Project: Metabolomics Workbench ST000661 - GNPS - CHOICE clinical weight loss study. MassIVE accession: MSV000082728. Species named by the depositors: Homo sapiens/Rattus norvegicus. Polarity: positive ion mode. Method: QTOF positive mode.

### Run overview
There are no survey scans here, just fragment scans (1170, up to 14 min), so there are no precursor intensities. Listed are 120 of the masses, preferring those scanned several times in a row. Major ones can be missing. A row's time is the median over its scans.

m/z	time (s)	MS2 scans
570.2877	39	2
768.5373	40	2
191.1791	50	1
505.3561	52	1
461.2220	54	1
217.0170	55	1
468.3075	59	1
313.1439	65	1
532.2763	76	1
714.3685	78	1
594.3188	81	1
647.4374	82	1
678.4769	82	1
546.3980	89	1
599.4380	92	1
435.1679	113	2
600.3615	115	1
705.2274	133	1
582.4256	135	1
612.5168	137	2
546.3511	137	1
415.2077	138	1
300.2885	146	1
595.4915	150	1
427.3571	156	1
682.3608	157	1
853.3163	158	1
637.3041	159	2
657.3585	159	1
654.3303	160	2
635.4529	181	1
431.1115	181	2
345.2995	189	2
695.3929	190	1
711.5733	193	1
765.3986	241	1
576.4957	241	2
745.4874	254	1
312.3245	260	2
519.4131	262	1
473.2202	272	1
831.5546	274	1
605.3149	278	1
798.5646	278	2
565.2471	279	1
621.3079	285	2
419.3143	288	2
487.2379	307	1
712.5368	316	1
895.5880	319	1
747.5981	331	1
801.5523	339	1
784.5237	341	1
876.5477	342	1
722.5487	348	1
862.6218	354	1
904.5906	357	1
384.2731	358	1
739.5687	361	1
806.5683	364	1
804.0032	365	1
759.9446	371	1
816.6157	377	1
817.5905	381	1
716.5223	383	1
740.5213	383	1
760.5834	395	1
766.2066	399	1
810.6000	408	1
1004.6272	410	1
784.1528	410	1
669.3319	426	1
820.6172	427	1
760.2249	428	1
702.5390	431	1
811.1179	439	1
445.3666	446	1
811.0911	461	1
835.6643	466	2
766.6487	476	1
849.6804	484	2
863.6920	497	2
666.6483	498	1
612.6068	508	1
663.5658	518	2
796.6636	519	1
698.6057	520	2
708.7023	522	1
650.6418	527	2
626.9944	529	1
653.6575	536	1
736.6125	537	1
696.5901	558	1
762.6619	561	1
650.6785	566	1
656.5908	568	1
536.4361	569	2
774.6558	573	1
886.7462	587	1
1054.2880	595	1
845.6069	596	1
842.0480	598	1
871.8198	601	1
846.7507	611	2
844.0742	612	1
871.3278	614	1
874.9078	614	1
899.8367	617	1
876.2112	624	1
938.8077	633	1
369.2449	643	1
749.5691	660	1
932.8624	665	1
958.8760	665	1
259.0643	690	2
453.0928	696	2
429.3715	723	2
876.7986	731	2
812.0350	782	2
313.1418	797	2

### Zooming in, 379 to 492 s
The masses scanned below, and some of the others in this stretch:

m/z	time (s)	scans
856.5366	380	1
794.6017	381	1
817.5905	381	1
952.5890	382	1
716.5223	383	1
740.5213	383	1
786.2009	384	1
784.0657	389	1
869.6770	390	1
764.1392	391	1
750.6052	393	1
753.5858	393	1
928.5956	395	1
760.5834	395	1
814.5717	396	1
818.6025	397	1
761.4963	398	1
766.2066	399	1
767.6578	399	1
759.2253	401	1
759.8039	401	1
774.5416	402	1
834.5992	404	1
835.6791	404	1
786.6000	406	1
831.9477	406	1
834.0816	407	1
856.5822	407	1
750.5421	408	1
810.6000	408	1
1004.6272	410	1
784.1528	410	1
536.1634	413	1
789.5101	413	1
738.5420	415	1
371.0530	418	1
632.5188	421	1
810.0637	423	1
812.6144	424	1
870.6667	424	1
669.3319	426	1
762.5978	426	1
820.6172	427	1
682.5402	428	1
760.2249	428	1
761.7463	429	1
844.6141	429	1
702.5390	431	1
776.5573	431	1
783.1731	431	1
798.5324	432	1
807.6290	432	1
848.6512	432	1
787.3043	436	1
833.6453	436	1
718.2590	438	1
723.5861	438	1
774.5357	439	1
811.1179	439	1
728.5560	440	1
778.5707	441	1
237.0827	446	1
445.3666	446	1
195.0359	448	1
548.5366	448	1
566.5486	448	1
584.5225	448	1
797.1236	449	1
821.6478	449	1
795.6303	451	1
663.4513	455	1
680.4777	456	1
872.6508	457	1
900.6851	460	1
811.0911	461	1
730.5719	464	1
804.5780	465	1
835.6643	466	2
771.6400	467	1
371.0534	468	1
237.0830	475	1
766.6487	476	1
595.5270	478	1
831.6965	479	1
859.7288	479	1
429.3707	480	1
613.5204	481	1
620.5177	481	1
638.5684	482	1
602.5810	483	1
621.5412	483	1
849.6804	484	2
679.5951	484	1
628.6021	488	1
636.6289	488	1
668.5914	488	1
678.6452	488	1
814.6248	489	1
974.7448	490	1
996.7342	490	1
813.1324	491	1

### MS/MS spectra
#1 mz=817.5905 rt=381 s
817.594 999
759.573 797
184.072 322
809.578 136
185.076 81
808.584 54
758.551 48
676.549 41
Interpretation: Best ion formula, uncertain: C48H83NO7P+. The selected precursor is its M+1 isotope peak. (p = 0.55)

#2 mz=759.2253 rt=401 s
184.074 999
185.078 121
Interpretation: Candidate ion formulas, none certain: C38H40NaO15+, score 0.09. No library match.

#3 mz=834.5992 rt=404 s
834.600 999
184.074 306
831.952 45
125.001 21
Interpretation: PC 40:6, C48H84NO8P, [M+H]+; phosphatidylcholine by its class-specific fragments.
Fragment ions:
834.600 = C48H85NO8P+ precursor
184.074 = C5H15NO4P+
125.001 = C2H6O4P+

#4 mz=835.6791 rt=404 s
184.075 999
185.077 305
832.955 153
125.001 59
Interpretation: A weak lead: PC 38:1, C46H90NO8P, [M+NH4]+. The selected precursor is its M+2 isotope peak. (p = 0.57)

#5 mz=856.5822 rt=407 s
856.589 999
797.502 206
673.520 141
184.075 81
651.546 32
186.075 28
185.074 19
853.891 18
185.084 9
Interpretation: Comes out with scan 3, and the two masses fit one molecule, C48H84NO8P, as [M+H]+ there and [M+Na]+ here. The ion is then C48H84NNaO8P+.
Fragment ions:
856.589 = C48H84NNaO8P+ precursor
186.075 = C8H12NO4+

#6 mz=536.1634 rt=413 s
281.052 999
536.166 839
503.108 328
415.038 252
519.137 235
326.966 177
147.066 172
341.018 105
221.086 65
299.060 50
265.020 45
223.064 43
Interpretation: Reads as siloxane background ion. (p = 0.95)

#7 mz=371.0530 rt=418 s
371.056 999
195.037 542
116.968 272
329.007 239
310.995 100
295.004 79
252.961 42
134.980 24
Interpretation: Reads as metal adduct ion. (p = 0.78)

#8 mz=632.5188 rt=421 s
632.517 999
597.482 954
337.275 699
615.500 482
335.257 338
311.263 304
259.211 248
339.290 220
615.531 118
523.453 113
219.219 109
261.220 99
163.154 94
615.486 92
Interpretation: Losses from the precursor: H2O + NH3 to 597.482. No formula scored well. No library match.

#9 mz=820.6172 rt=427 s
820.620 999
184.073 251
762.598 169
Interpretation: C48H87NO7P+; most likely C48H86NO7P as [M+H]+. No structure assigned. (p = 0.83). Class: Glycerophospholipids.
Fragment ions:
820.620 = C48H87NO7P+ precursor
762.598 = C46H83O6P+•
184.073 = C5H15NO4P+

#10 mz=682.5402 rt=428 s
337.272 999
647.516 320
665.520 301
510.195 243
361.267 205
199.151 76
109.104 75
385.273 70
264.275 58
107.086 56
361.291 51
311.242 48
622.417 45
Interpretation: C43H72NO5+; most likely C43H68O5 as [M+NH4]+. No structure assigned.

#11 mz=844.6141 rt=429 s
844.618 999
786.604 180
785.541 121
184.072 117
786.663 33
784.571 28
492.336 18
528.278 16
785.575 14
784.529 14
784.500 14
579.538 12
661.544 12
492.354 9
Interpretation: Best ion formula, uncertain: C48H88NNaO7P+. (p = 0.77). Class: Glycerophospholipids. This scan alone may not settle the call.
Fragment ions:
844.618 = C48H88NNaO7P+ precursor
785.541 = C45H79NaO7P+
784.571 = C46H82NaO6P+•

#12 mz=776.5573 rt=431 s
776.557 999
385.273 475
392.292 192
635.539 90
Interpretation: A weak lead: PE O-40:7, C45H78NO7P, [M+H]+. (p = 0.51).
Fragment ions:
776.557 = C45H79NO7P+ precursor
392.292 = C20H43NO4P+

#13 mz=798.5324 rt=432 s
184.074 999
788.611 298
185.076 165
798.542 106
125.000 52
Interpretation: Best ion formula, uncertain: C45H78NNaO7P+. This ion alone may not settle the call. (p = 0.81)

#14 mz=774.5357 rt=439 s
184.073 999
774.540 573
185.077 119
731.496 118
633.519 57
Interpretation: Best ion formula, uncertain: C45H77NO7P+. This scan alone may not settle the call. (p = 0.77).
Fragment ions:
774.540 = C45H77NO7P+ precursor
184.073 = C5H15NO4P+

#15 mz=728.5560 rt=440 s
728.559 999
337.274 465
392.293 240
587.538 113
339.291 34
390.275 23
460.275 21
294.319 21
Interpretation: A weak lead: PE O-36:3, C41H78NO7P, [M+H]+. (p = 0.52).
Fragment ions:
728.559 = C41H79NO7P+ precursor
587.538 = C39H71O3+
390.275 = C20H41NO4P+
339.291 = C21H39O3+
337.274 = C21H37O3+

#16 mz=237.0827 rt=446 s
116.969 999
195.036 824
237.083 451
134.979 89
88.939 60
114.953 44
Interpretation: Reads as inorganic or metal-containing ion. (p = 0.93)

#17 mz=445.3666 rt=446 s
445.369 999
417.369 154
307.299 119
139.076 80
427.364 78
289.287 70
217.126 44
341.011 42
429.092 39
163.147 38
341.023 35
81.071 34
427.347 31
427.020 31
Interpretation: The ion is C29H49O3+. This scan alone may not settle the call.

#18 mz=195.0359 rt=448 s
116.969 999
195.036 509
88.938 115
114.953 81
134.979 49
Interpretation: Reads as inorganic or metal-containing ion. (p = 0.80)

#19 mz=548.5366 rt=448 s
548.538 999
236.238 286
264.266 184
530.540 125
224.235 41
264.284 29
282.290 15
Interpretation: Best ion formula, uncertain: C36H70NO2+. This scan alone may not settle the call.

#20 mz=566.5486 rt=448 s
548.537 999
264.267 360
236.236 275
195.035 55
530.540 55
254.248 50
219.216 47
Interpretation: Best ion formula, uncertain: C36H72NO3+. This ion alone may not settle the call.

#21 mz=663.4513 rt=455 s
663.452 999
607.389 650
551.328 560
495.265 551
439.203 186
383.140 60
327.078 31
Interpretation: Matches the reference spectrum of Tris(2,4-di-tert-butylphenyl)phosphate. Formula C42H63O4P, ion [M+H]+, structure CC(C)(C)c1ccc(OP(=O)(Oc2ccc(C(C)(C)C)cc2C(C)(C)C)Oc2ccc(C(C)(C)C)cc2C(C)(C)C)c(C(C)(C)C)c1. (Organic acids and derivatives / Organic phosphoric acids and derivatives).
Fragment ions:
663.452 = C42H64O4P+ precursor
607.389 = C38H56O4P+
551.328 = C34H48O4P+
495.265 = C30H40O4P+
439.203 = C26H32O4P+
383.140 = C22H24O4P+

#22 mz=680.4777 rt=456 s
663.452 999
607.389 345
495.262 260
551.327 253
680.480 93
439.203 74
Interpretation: Elutes with scan 21, and together they fit one molecule, C42H63O4P, as [M+H]+ there and [M+NH4]+ here. Likely Tris(2,4-di-tert-butylphenyl)phosphate, CC(C)(C)c1ccc(OP(=O)(Oc2ccc(C(C)(C)C)cc2C(C)(C)C)Oc2ccc(C(C)(C)C)cc2C(C)(C)C)c(C(C)(C)C)c1 (C42H63O4P, [M+NH4]+). (p = 0.73). Class: Organic phosphoric acids and derivatives.
Ranked candidates for C42H63O4P [M+NH4]+:
Tris(2,4-di-tert-butylphenyl)phosphate, CC(C)(C)c1ccc(OP(=O)(Oc2ccc(C(C)(C)C)cc2C(C)(C)C)Oc2ccc(C(C)(C)C)cc2C(C)(C)C)c(C(C)(C)C)c1 0.73
tris(3,5-ditert-butylphenyl) phosphate, CC(C)(C)c1cc(OP(=O)(Oc2cc(C(C)(C)C)cc(C(C)(C)C)c2)Oc2cc(C(C)(C)C)cc(C(C)(C)C)c2)cc(C(C)(C)C)c1 0.04
not listed 0.23
Fragment ions:
680.480 = C42H67NO4P+ precursor
663.452 = C42H64O4P+
607.389 = C38H56O4P+
551.327 = C34H48O4P+
439.203 = C26H32O4P+

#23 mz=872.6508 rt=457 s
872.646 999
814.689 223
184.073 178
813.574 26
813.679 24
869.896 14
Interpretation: Best ion formula, uncertain: C50H92NNaO7P+.

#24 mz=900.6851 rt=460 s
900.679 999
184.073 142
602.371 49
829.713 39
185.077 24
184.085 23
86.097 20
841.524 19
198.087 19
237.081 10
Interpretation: C54H95NO7P+; most likely C54H94NO7P as [M+H]+. No structure assigned. This scan alone may not settle the call. (p = 0.75).
Fragment ions:
900.679 = C54H95NO7P+ precursor
602.371 = C35H55O6P+•
184.073 = C5H15NO4P+
86.097 = C5H12N+

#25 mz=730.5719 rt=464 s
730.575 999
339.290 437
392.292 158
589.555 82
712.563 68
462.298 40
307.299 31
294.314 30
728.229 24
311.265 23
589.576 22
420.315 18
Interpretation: A weak lead: PE O-36:2, C41H80NO7P, [M+H]+. (p = 0.54).
Fragment ions:
730.575 = C41H81NO7P+ precursor
712.563 = C41H79NO6P+
589.555 = C39H73O3+
462.298 = C23H45NO6P+
392.292 = C20H43NO4P+
339.290 = C21H39O3+
307.299 = C21H39O+

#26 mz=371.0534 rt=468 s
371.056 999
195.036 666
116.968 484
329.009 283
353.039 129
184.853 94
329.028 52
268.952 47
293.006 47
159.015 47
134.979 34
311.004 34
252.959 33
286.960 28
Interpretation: Reads as metal adduct ion. (p = 0.78)

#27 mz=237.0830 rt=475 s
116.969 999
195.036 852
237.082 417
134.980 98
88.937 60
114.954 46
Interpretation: Reads as inorganic or metal-containing ion. (p = 0.93)

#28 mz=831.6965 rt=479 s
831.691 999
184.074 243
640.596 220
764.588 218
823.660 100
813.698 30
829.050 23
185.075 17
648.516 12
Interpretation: C47H96N2O7P+; most likely C47H95N2O7P as [M+H]+. No structure assigned. This scan alone may not settle the call. (p = 0.83).
Fragment ions:
831.691 = C47H96N2O7P+ precursor
184.074 = C5H15NO4P+

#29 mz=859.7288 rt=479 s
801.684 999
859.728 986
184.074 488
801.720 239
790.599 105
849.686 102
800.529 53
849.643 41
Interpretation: Best ion formula, uncertain: C49H100N2O7P+. This scan alone may not settle the call. (p = 0.70).
Fragment ions:
859.728 = C49H100N2O7P+ precursor
801.720 = C47H98N2O5P+
801.684 = C46H94N2O6P+
184.074 = C5H15NO4P+

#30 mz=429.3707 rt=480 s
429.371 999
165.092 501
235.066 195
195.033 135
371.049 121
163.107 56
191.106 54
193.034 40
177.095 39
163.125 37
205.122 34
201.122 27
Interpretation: The ion is C29H49O2+. This scan alone may not settle the call. (p = 0.95).
Fragment ions:
429.371 = C29H49O2+ precursor
205.122 = C13H17O2+
191.106 = C12H15O2+
165.092 = C10H13O2+

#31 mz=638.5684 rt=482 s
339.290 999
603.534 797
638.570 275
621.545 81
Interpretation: [M+NH4]+ of DG 18:1_18:1, C39H72O5 (rule-based lipid annotation).
Fragment ions:
638.570 = C39H76NO5+ precursor
621.545 = C39H73O5+
603.534 = C39H71O4+
339.290 = C21H39O3+

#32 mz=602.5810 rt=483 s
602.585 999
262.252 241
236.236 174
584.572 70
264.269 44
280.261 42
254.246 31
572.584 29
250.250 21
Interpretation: A weak lead: Cer 40:2;O2, C40H77NO3, [M+H-H2O]+. (p = 0.63).
Fragment ions:
602.585 = C40H76NO2+ precursor
264.269 = C18H34N+
262.252 = C18H32N+
236.236 = C16H30N+

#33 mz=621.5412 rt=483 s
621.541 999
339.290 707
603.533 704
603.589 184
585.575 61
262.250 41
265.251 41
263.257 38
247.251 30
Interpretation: Comes out with scan 31, and together they fit one molecule, C39H72O5, as [M+NH4]+ there and [M+H]+ here. Going by this scan only: Losses from the precursor: H2O to 603.533. No formula scored well. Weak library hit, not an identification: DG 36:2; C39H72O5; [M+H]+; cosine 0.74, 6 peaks.

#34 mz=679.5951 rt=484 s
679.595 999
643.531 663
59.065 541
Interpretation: Best ion formula, uncertain: C41H79N2O5+. This ion alone may not settle the call.

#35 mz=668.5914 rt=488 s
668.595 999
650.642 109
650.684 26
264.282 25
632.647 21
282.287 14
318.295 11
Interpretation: The ion is C42H79NNaO3+. This ion alone may not settle the call.

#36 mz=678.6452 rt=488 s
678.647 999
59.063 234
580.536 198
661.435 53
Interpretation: Reads as inorganic or metal-containing ion. This scan alone may not settle the call. (p = 0.78)

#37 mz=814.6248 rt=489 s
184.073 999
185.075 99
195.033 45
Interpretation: Lipid: PC 38:2 (C46H88NO8P, [M+H]+).
Fragment ions:
184.073 = C5H15NO4P+

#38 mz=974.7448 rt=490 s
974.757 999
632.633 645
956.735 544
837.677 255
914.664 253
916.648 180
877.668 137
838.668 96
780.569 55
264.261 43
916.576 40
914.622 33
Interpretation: C54H104NO13+; most likely C54H103NO13 as [M+H]+. No structure assigned. (p = 0.92). Class: Sphingolipids.
Fragment ions:
974.757 = C54H104NO13+ precursor
956.735 = C54H102NO12+
914.664 = C51H94O13+•
877.668 = C48H93O13+
838.668 = C53H90O7+•
837.677 = C50H93O9+
632.633 = C42H82NO2+

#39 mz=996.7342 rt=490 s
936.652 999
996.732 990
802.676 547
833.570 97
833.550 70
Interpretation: Elutes with scan 38, and together they fit one molecule, C54H103NO13, as [M+H]+ there and [M+Na]+ here. Likely the lipid Hex2Cer 42:1;O2 (C54H103NO13, [M+Na]+). This ion alone may not settle the call. (p = 0.83).
Fragment ions:
996.732 = C54H103NNaO13+ precursor
802.676 = C46H92NO9+

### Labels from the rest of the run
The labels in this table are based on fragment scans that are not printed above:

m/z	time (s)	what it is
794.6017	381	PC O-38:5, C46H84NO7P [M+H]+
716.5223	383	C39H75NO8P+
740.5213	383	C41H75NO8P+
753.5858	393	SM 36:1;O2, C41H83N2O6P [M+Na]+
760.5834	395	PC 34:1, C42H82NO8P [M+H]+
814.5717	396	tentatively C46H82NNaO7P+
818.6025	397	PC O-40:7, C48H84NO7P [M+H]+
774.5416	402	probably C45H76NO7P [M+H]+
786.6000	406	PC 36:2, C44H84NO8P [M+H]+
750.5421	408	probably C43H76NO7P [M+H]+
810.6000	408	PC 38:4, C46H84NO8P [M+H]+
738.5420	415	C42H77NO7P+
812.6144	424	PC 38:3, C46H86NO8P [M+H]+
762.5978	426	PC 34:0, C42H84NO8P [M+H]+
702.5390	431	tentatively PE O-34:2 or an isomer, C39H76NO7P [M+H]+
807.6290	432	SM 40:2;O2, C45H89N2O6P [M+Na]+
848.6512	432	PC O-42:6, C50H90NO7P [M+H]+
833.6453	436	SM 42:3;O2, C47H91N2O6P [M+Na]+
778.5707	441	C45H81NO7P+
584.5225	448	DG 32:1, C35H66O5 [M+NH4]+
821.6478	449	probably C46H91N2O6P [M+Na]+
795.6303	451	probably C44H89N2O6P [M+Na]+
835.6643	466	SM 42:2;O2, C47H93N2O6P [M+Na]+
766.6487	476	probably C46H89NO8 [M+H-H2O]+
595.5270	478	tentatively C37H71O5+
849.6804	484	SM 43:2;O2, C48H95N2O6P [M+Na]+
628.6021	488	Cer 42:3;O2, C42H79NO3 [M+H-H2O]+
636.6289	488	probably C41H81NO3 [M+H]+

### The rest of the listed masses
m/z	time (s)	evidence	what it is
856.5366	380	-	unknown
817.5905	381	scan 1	perhaps an isotope peak of C48H83NO7P+
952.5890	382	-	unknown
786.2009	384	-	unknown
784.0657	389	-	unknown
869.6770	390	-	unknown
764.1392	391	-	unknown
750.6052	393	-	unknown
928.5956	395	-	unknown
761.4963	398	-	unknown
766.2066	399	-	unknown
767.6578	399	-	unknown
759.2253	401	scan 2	unknown
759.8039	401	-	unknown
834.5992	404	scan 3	PC 40:6, C48H84NO8P [M+H]+
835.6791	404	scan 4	perhaps an isotope peak of C46H94N2O8P+
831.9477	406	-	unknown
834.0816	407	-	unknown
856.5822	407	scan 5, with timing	probably [M+Na]+ of the molecule that gives 834.5992 (PC 40:6)
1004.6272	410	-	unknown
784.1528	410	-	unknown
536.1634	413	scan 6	probably a siloxane background ion
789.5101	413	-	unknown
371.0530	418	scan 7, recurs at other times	probably a metal adduct ion (perhaps background, or a peak's tail)
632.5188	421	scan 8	unknown
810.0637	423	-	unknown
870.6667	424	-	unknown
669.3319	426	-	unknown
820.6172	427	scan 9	probably C48H86NO7P [M+H]+
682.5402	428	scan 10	probably C43H68O5 [M+NH4]+
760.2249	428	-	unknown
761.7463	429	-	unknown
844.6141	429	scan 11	tentatively C48H88NNaO7P+
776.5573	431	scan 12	tentatively PE O-40:7, C45H78NO7P [M+H]+
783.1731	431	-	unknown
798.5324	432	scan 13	tentatively C45H78NNaO7P+
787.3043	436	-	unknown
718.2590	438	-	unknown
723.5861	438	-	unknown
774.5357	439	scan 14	tentatively C45H77NO7P+
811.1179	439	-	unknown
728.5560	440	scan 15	tentatively PE O-36:3, C41H78NO7P [M+H]+
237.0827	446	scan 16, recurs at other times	probably an inorganic or metal-containing ion (perhaps background, or a peak's tail)
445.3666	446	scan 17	probably C29H49O3+
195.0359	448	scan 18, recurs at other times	probably an inorganic or metal-containing ion (perhaps background, or a peak's tail)
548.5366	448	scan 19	tentatively C36H70NO2+
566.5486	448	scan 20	tentatively C36H72NO3+
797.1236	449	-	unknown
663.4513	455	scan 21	putatively Tris(2,4-di-tert-butylphenyl)phosphate, C42H63O4P [M+H]+, usually a lab contaminant
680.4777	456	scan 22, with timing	probably [M+NH4]+ of the molecule that gives 663.4513 (putatively Tris(2,4-di-tert-butylphenyl)phosphate), usually a lab contaminant
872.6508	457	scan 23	tentatively C50H92NNaO7P+
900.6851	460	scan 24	probably C54H94NO7P [M+H]+
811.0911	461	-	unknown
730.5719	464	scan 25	tentatively PE O-36:2, C41H80NO7P [M+H]+
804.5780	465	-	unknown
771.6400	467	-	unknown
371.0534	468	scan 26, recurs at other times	probably a metal adduct ion (perhaps background, or a peak's tail)
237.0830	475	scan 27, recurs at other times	probably an inorganic or metal-containing ion (perhaps background, or a peak's tail)
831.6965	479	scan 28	probably C47H95N2O7P [M+H]+
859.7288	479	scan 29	tentatively C49H100N2O7P+
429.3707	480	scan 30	probably C29H49O2+
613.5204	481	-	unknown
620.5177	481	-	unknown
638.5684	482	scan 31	DG 18:1_18:1, C39H72O5 [M+NH4]+
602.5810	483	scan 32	tentatively Cer 40:2;O2, C40H77NO3 [M+H-H2O]+
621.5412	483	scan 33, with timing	probably [M+H]+ of the molecule that gives 638.5684 (DG 18:1_18:1)
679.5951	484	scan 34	tentatively C41H79N2O5+
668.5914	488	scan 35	probably C42H79NNaO3+
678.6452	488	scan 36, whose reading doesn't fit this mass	unknown
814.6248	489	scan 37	PC 38:2, C46H88NO8P [M+H]+
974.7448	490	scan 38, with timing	probably [M+H]+ of the molecule that gives 996.7342 (likely Hex2Cer 42:1;O2)
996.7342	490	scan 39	likely Hex2Cer 42:1;O2, C54H103NO13 [M+Na]+
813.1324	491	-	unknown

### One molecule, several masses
- At 404 s, 2 masses probably come from one molecule, PC 40:6 (C48H84NO8P): 834.5992 [M+H]+ and 856.5822 [M+Na]+.
- At 455 s, 2 masses probably come from one molecule, putatively Tris(2,4-di-tert-butylphenyl)phosphate (C42H63O4P), usually a lab contaminant: 663.4513 [M+H]+ and 680.4777 [M+NH4]+.
- At 482 s, 2 masses probably come from one molecule, DG 18:1_18:1 (C39H72O5): 638.5684 [M+NH4]+ and 621.5412 [M+H]+.
- At 490 s, 2 masses probably come from one molecule, likely Hex2Cer 42:1;O2 (C54H103NO13): 996.7342 [M+Na]+ and 974.7448 [M+H]+.